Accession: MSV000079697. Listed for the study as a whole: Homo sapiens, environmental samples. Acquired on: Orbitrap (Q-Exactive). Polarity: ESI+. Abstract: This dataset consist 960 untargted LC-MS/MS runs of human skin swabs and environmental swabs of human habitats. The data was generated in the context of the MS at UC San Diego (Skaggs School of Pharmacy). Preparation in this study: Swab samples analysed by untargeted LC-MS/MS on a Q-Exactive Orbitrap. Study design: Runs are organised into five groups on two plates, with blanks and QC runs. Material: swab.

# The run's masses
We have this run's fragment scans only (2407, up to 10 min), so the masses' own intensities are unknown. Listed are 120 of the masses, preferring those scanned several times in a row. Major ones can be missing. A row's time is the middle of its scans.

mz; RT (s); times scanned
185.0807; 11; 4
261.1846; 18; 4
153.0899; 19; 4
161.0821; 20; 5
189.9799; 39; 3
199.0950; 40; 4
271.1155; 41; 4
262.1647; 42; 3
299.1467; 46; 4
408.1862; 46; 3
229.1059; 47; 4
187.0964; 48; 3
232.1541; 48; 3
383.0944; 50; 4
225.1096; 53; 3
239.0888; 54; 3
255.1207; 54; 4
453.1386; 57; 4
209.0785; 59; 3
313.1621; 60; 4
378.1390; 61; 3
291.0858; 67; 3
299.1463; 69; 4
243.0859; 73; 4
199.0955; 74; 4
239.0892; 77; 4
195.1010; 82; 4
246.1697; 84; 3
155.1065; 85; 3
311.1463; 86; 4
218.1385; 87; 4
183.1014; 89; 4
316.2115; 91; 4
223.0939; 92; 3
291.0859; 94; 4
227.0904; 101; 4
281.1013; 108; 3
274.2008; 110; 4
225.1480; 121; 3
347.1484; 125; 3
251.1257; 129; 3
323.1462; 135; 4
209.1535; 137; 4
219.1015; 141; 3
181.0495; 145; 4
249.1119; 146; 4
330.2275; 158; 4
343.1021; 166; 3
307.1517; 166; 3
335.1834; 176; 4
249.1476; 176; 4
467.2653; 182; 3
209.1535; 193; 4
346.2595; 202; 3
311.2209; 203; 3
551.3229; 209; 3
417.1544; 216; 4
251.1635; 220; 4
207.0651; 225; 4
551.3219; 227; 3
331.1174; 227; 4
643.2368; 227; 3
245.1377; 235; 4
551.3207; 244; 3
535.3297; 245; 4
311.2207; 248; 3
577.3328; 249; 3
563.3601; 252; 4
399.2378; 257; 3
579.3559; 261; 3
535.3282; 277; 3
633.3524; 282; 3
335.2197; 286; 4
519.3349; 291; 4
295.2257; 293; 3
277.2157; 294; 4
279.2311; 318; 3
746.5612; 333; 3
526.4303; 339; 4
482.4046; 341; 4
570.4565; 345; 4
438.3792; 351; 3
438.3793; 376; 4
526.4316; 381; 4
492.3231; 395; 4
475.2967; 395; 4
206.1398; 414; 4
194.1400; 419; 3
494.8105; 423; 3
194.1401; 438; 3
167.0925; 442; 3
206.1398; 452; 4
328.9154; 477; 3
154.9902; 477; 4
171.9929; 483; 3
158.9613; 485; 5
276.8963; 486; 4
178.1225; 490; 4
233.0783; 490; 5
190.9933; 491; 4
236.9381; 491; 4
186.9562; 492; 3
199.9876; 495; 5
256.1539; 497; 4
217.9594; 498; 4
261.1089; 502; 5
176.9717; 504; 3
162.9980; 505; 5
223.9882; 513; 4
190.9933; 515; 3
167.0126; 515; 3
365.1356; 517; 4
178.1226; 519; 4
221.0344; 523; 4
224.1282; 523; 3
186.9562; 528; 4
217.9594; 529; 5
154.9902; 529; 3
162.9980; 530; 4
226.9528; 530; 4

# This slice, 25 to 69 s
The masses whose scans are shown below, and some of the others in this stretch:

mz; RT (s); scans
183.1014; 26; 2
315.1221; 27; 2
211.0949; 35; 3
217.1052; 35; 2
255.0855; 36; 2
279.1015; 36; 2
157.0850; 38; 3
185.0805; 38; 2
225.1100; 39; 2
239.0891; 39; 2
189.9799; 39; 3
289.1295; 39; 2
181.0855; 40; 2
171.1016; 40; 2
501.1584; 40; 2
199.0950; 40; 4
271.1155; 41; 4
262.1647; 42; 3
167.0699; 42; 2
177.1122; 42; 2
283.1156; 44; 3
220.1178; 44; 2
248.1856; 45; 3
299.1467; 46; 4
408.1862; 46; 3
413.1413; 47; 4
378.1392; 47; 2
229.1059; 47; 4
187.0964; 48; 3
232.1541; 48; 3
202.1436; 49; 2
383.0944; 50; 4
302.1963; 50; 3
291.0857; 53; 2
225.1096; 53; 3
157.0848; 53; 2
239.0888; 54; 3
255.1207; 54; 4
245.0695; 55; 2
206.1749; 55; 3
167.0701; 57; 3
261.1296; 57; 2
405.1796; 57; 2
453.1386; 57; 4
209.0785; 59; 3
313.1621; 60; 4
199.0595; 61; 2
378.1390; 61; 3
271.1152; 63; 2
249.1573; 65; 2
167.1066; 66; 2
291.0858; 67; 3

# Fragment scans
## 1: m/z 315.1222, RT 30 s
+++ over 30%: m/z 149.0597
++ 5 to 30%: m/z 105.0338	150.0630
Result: Likely Diethylene glycol dibenzoate, O=C(OCCOCCOC(=O)c1ccccc1)c1ccccc1 or a close isomer (C18H18O5, [M+H]+).
Ranked candidates for C18H18O5 [M+H]+:
Diethylene glycol dibenzoate, O=C(OCCOCCOC(=O)c1ccccc1)c1ccccc1, p=0.42
not listed, p=0.58
Peak assignments:
149.0597: C9H9O2+
105.0338: C7H5O+

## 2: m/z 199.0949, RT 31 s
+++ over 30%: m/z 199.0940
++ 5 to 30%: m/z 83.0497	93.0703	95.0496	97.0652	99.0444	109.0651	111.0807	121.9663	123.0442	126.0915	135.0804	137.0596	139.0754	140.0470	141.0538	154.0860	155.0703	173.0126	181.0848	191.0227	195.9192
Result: Losses from the precursor: H2O to 181.0848. Fragments with one fitting formula: 155.0703 C8H11O3+, 126.0915 C7H12NO+, 123.0442 C7H7O2+, 111.0807 C7H11O+, 109.0651 C7H9O+, 99.0444 C5H7O2+, 93.0703 C7H9+. Formula: undetermined. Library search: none.

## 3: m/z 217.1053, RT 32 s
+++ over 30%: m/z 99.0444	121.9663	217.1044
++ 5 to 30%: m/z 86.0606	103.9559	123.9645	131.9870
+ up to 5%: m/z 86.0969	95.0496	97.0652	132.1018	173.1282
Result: Ion formula probably C9H14N4NaO+. A better scan would help confirm this. Much of the strong signal is not assigned to this ion.

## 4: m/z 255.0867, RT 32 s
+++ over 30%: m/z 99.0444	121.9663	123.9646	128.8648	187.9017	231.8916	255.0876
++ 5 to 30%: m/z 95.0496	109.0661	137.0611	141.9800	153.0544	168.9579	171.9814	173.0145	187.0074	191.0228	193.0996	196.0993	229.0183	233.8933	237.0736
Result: Ion formula probably C12H15O6+. A better scan would help confirm this. Much of the strong signal is not assigned to this ion.

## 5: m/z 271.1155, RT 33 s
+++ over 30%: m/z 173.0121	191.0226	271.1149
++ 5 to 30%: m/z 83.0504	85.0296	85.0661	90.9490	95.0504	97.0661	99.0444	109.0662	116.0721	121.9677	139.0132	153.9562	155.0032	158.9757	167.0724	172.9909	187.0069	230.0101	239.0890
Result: Losses from the precursor: CH4O to 239.0890. Fragments with one fitting formula: 99.0444 C5H7O2+. Formula: undetermined. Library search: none.

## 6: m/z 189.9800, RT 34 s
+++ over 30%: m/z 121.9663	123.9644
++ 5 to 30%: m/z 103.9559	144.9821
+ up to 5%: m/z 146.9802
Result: Reads as inorganic or metal-containing ion.

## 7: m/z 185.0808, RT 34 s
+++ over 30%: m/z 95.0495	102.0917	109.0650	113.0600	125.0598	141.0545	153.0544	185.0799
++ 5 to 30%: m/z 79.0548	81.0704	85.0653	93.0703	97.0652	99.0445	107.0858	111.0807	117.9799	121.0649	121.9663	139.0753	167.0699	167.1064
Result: Ion C9H13O4+, likely [M+H]+ of C9H12O4; structure open.
Peak assignments:
185.0799: C9H13O4+ precursor
167.0699: C9H11O3+
153.0544: C8H9O3+
141.0545: C7H9O3+
139.0753: C8H11O2+
125.0598: C7H9O2+
121.0649: C8H9O+
113.0600: C6H9O2+
111.0807: C7H11O+
109.0650: C7H9O+
107.0858: C8H11+
99.0445: C5H7O2+
97.0652: C6H9O+
95.0495: C6H7O+
93.0703: C7H9+
85.0653: C5H9O+
81.0704: C6H9+
79.0548: C6H7+

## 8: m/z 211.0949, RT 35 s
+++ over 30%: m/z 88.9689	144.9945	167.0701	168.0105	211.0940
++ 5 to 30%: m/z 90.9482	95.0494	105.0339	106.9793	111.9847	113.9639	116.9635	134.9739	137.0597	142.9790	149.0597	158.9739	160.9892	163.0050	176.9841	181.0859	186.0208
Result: Fragments with one fitting formula: 95.0494 C6H7O+. Formula: undetermined. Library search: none.

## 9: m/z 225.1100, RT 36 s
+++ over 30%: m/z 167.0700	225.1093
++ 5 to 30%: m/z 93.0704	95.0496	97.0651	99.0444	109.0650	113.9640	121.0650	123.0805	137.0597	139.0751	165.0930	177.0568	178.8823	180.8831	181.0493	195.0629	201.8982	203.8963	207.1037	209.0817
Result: Fragments with one fitting formula: 99.0444 C5H7O2+, 97.0651 C6H9O+. Formula: undetermined. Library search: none.

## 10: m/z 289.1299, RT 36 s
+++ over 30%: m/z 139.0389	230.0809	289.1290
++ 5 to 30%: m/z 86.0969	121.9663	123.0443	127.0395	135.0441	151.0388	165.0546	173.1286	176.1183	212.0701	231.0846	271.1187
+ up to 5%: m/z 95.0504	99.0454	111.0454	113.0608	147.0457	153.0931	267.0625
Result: Ion C14H17N4O3+, likely [M+H]+ of C14H16N4O3; structure open.
Peak assignments:
289.1290: C14H17N4O3+ precursor
271.1187: C14H15N4O2+
230.0809: C13H12NO3+
212.0701: C13H10NO2+
176.1183: C10H14N3+
165.0546: C9H9O3+
151.0388: C8H7O3+
139.0389: C7H7O3+
135.0441: C8H7O2+
127.0395: C6H7O3+
123.0443: C7H7O2+
86.0969: C5H12N+

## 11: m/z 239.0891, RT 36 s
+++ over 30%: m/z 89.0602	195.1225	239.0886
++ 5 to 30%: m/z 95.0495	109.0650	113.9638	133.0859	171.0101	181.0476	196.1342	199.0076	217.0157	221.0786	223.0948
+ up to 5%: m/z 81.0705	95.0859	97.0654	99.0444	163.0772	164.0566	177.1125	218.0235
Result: Ion formula C10H16NaO5+; adduct and structure open. A better scan would help confirm this.

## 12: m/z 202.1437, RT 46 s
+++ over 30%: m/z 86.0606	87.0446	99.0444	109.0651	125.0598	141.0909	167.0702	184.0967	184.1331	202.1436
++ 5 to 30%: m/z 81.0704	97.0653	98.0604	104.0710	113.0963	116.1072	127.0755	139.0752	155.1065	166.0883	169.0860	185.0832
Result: Ion C10H20NO3+, likely [M+H]+ of C10H19NO3; structure open.
Peak assignments:
202.1436: C10H20NO3+ precursor
184.1331: C10H18NO2+
155.1065: C9H15O2+
141.0909: C8H13O2+
139.0752: C8H11O2+
127.0755: C7H11O2+
125.0598: C7H9O2+
116.1072: C6H14NO+
113.0963: C7H13O+
109.0651: C7H9O+
104.0710: C4H10NO2+
99.0444: C5H7O2+
98.0604: C5H8NO+
97.0653: C6H9O+
87.0446: C4H7O2+
86.0606: C4H8NO+
81.0704: C6H9+

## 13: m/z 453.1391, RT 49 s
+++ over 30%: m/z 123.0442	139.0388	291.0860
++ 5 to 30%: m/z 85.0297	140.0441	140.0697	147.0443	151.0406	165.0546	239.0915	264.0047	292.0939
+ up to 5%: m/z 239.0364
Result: Ion C21H25O11+, likely [M+H]+ of C21H24O11; structure open. Likely class: Flavonoids.
Ranked candidates for C21H24O11 [M+H]+:
Catechin 7-O-glucopyranoside, OCC1OC(Oc2cc(O)c3c(c2)OC(c2ccc(O)c(O)c2)C(O)C3)C(O)C(O)C1O, p=0.50
Catechin-5-O-glucoside, OCC1OC(Oc2cc(O)cc3c2CC(O)C(c2ccc(O)c(O)c2)O3)C(O)C(O)C1O, p=0.17
Catechin 4'-O-glucopyranoside, OCC1OC(Oc2ccc(C3Oc4cc(O)cc(O)c4CC3O)cc2O)C(O)C(O)C1O, p=0.07
Catechin 3'-glucoside, OCC1OC(Oc2cc(C3Oc4cc(O)cc(O)c4CC3O)ccc2O)C(O)C(O)C1O, p=0.05
not listed, p=0.21
Peak assignments:
291.0860: C15H15O6+
239.0915: C12H15O5+
165.0546: C9H9O3+
147.0443: C9H7O2+
139.0388: C7H7O3+
123.0442: C7H7O2+

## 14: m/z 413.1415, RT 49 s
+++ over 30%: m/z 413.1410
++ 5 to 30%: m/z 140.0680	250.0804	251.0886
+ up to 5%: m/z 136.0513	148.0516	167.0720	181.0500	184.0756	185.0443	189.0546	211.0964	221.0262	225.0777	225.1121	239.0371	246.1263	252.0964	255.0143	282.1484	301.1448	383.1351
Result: Ion C17H26NaO10+, likely [M+Na]+ of C17H26O10; structure open.
Ranked candidates for C17H26O10 [M+Na]+:
COc1cc(CC(O)CO)cc(OC)c1OC1OC(CO)C(O)C(O)C1O, p=0.50
not listed, p=0.50
Peak assignments:
413.1410: C17H26NaO10+ precursor
251.0886: C11H16NaO5+
250.0804: C11H15NaO5+•
246.1263: C15H18O3+•
239.0371: C5H12NaO9+
225.1121: C12H17O4+
221.0262: C5H10NaO8+
211.0964: C11H15O4+
189.0546: C11H9O3+
185.0443: C8H9O5+
181.0500: C9H9O4+

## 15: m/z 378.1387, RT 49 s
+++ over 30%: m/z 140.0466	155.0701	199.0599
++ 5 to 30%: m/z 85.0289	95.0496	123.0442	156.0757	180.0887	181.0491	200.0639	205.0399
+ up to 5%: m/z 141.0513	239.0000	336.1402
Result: Glucosyringic acid, COc1cc(C(=O)O)cc(OC)c1OC1OC(CO)C(O)C(O)C1O or a close isomer (C15H20O10, [M+NH4]+). Likely class: Tannins.
Ranked candidates for C15H20O10 [M+NH4]+:
Glucosyringic acid, COc1cc(C(=O)O)cc(OC)c1OC1OC(CO)C(O)C(O)C1O, p=0.40
Benzoic acid + 1O, 2MeO, O-Hex, COc1cc(C(=O)OC2OC(CO)C(O)C(O)C2O)cc(OC)c1O, p=0.12
not listed, p=0.48
Peak assignments:
199.0599: C9H11O5+
181.0491: C9H9O4+
155.0701: C8H11O3+
140.0466: C7H8O3+•
123.0442: C7H7O2+
95.0496: C6H7O+
85.0289: C4H5O2+

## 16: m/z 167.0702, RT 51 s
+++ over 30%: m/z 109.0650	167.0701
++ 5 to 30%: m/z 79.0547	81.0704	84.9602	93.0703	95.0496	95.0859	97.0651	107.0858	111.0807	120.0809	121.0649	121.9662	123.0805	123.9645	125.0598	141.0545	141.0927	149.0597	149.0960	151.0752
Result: Level 4: C9H11O3+.
Peak assignments:
167.0701: C9H11O3+ precursor
149.0597: C9H9O2+
141.0545: C7H9O3+
125.0598: C7H9O2+
121.0649: C8H9O+
111.0807: C7H11O+
109.0650: C7H9O+
97.0651: C6H9O+
95.0859: C7H11+
95.0496: C6H7O+
93.0703: C7H9+
81.0704: C6H9+
79.0547: C6H7+

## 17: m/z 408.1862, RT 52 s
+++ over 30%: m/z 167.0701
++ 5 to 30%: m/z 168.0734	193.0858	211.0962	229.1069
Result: Comes out with scan 14, and the two masses fit one molecule, C17H26O10, as [M+Na]+ there and [M+NH4]+ here. [M+NH4]+ of C17H26O10; a weak lead is COc1cc(CC(O)CO)cc(OC)c1OC1OC(CO)C(O)C(O)C1O or something close to it.
Peak assignments:
229.1069: C11H17O5+
211.0962: C11H15O4+
193.0858: C11H13O3+
167.0701: C9H11O3+

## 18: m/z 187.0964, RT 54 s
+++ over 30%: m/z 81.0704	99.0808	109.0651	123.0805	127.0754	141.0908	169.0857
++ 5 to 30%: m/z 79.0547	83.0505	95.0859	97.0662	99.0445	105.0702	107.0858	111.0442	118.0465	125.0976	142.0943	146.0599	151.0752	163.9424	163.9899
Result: Ion C9H15O4+, likely [M+H]+ of C9H14O4; structure open.
Peak assignments:
169.0857: C9H13O3+
151.0752: C9H11O2+
141.0908: C8H13O2+
127.0754: C7H11O2+
111.0442: C6H7O2+
109.0651: C7H9O+
107.0858: C8H11+
105.0702: C8H9+
99.0808: C6H11O+
99.0445: C5H7O2+
95.0859: C7H11+
81.0704: C6H9+
79.0547: C6H7+

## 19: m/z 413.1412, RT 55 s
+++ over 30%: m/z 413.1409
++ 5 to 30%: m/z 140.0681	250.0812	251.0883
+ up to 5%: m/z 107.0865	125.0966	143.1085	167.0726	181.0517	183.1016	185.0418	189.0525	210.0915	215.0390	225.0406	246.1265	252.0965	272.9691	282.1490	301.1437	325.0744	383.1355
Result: Elutes with scan 17, and the two masses fit one molecule, C17H26O10, as [M+NH4]+ there and [M+Na]+ here. So this ion is probably C17H26NaO10+.
Ranked candidates for C17H26O10 [M+Na]+:
COc1cc(CC(O)CO)cc(OC)c1OC1OC(CO)C(O)C(O)C1O, p=0.48
not listed, p=0.52
Peak assignments:
413.1409: C17H26NaO10+ precursor
251.0883: C11H16NaO5+
250.0812: C11H15NaO5+•
225.0406: C10H9O6+
215.0390: C5H11O9+
189.0525: C9H10NaO3+
185.0418: C6H10NaO5+
183.1016: C10H15O3+
107.0865: C8H11+

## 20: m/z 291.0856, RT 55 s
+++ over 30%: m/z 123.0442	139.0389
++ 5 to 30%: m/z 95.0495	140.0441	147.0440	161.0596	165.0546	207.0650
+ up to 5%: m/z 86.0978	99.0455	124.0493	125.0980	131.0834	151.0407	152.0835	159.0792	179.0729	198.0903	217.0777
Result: Neutral formula C15H14O6 ([M+H]+); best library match epicatechin, SMILES Oc1cc(O)c2c(c1)OC(c1ccc(O)c(O)c1)C(O)C2. Alternative with the same formula: 3`,4,4`,5,7-Pentahydroxyflavan (Oc1cc(O)c2c(c1)OC(c1ccc(O)c(O)c1)CC2O). Class: Phenylpropanoids and polyketides / Flavonoids.
Peak assignments:
207.0650: C11H11O4+
165.0546: C9H9O3+
161.0596: C10H9O2+
147.0440: C9H7O2+
139.0389: C7H7O3+
123.0442: C7H7O2+
95.0495: C6H7O+

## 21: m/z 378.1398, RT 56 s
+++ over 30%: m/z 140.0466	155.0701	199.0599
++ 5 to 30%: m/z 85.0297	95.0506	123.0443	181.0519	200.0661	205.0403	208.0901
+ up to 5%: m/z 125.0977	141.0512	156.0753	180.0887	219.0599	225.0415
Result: Glucosyringic acid, COc1cc(C(=O)O)cc(OC)c1OC1OC(CO)C(O)C(O)C1O or a close isomer (C15H20O10, [M+NH4]+). Likely class: Tannins.
Ranked candidates for C15H20O10 [M+NH4]+:
Glucosyringic acid, COc1cc(C(=O)O)cc(OC)c1OC1OC(CO)C(O)C(O)C1O, p=0.40
Benzoic acid + 1O, 2MeO, O-Hex, COc1cc(C(=O)OC2OC(CO)C(O)C(O)C2O)cc(OC)c1O, p=0.12
not listed, p=0.48
Peak assignments:
199.0599: C9H11O5+
181.0519: C12H7NO+•
155.0701: C8H11O3+
140.0466: C7H8O3+•
123.0443: C7H7O2+

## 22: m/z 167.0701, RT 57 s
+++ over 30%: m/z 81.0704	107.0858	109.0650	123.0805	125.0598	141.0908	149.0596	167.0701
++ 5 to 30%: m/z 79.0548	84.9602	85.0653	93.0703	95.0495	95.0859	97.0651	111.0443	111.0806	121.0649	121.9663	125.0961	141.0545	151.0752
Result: Level 4: C9H11O3+.
Peak assignments:
167.0701: C9H11O3+ precursor
149.0596: C9H9O2+
141.0545: C7H9O3+
125.0598: C7H9O2+
121.0649: C8H9O+
111.0806: C7H11O+
111.0443: C6H7O2+
109.0650: C7H9O+
97.0651: C6H9O+
95.0859: C7H11+
95.0495: C6H7O+
93.0703: C7H9+
85.0653: C5H9O+
81.0704: C6H9+
79.0548: C6H7+

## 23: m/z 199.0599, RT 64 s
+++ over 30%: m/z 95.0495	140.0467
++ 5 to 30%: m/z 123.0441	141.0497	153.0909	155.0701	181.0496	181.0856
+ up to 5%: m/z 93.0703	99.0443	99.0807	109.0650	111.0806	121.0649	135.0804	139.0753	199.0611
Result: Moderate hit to Syringic acid, c1(OC)cc(C(=O)O)cc(OC)c1O; C9H10O5 as [M+H]+. The formula is firmer than the structure. Belongs to Benzenoids > Benzene and substituted derivatives.
Peak assignments:
199.0611: C9H11O5+ precursor
181.0496: C9H9O4+
155.0701: C8H11O3+
140.0467: C7H8O3+•
123.0441: C7H7O2+
121.0649: C8H9O+
95.0495: C6H7O+

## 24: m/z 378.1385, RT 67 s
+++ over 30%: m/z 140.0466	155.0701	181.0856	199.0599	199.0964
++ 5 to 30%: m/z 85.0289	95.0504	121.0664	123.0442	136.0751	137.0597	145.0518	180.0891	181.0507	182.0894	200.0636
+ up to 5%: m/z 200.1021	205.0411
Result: Glucosyringic acid, COc1cc(C(=O)O)cc(OC)c1OC1OC(CO)C(O)C(O)C1O or a close isomer (C15H20O10, [M+NH4]+). Likely class: Tannins.
Ranked candidates for C15H20O10 [M+NH4]+:
Glucosyringic acid, COc1cc(C(=O)O)cc(OC)c1OC1OC(CO)C(O)C(O)C1O, p=0.35
Benzoic acid + 1O, 2MeO, O-Hex, COc1cc(C(=O)OC2OC(CO)C(O)C(O)C2O)cc(OC)c1O, p=0.18
not listed, p=0.47
Peak assignments:
199.0964: C10H15O4+
199.0599: C9H11O5+
181.0856: C10H13O3+
155.0701: C8H11O3+
140.0466: C7H8O3+•
137.0597: C8H9O2+
123.0442: C7H7O2+
85.0289: C4H5O2+

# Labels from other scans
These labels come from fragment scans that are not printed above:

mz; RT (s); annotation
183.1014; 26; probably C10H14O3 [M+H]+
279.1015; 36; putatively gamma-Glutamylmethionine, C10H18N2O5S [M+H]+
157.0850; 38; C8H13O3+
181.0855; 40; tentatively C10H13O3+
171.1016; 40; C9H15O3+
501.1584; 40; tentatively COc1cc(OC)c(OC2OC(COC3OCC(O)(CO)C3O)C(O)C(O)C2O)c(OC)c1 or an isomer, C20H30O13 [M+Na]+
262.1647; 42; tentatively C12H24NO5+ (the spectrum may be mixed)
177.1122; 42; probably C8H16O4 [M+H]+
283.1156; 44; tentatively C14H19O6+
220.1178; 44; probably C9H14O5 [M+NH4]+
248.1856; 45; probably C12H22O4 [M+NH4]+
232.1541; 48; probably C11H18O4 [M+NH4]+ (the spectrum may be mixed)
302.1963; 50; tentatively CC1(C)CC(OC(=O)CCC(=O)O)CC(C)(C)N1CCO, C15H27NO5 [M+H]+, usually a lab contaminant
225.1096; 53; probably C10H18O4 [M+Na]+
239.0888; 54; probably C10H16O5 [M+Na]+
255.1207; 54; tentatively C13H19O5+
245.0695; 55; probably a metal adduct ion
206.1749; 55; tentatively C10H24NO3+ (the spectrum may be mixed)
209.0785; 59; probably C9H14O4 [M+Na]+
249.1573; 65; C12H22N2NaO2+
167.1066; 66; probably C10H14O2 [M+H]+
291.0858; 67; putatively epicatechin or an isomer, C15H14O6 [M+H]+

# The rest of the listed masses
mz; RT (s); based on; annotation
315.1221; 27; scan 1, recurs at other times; likely Diethylene glycol dibenzoate or an isomer, C18H18O5 [M+H]+, usually a lab contaminant (perhaps background, or a peak's tail)
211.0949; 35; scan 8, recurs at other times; unlabelled (perhaps background, or a peak's tail)
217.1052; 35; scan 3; tentatively C9H14N4NaO+ (the spectrum may be mixed)
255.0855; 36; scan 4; tentatively C12H15O6+ (the spectrum may be mixed)
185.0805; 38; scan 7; probably C9H12O4 [M+H]+
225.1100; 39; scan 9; unlabelled
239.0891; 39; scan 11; probably C10H16NaO5+
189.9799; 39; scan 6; probably an inorganic or metal-containing ion
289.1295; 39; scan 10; probably C14H16N4O3 [M+H]+
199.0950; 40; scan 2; unlabelled
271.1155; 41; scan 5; unlabelled
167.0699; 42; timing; probably [M+H-H2O]+ of the molecule that gives 185.0805 (C9H12O4)
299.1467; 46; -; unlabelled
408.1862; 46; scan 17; tentatively COc1cc(CC(O)CO)cc(OC)c1OC1OC(CO)C(O)C(O)C1O or an isomer, C17H26O10 [M+NH4]+
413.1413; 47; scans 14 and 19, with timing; probably [M+Na]+ of the molecule that gives 408.1862 (tentatively COc1cc(CC(O)CO)cc(OC)c1OC1OC(CO)C(O)C(O)C1O or an isomer)
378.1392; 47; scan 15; Glucosyringic acid or an isomer, C15H20O10 [M+NH4]+
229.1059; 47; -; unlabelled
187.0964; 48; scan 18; probably C9H14O4 [M+H]+
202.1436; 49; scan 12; probably C10H19NO3 [M+H]+
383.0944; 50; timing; probably [M+Na]+ of the molecule that gives 378.1392 (Glucosyringic acid or an isomer)
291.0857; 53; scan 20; putatively epicatechin or an isomer, C15H14O6 [M+H]+
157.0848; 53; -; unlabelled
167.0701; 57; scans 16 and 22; C9H11O3+
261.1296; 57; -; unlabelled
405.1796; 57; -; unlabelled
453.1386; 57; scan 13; probably C21H24O11 [M+H]+
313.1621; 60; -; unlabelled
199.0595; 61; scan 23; tentatively Syringic acid or an isomer, C9H10O5 [M+H]+
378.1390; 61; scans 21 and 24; Glucosyringic acid or an isomer, C15H20O10 [M+NH4]+
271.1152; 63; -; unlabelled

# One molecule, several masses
- At 38 s, 2 masses probably come from one molecule, C9H12O4: 185.0805 [M+H]+ and 167.0699 [M+H-H2O]+.
- At 46 s, 2 masses probably come from one molecule, tentatively COc1cc(CC(O)CO)cc(OC)c1OC1OC(CO)C(O)C(O)C1O or an isomer (C17H26O10): 408.1862 [M+NH4]+ and 413.1413 [M+Na]+.
- At 47 s, 2 masses probably come from one molecule, Glucosyringic acid or an isomer (C15H20O10): 378.1392 [M+NH4]+ and 383.0944 [M+Na]+.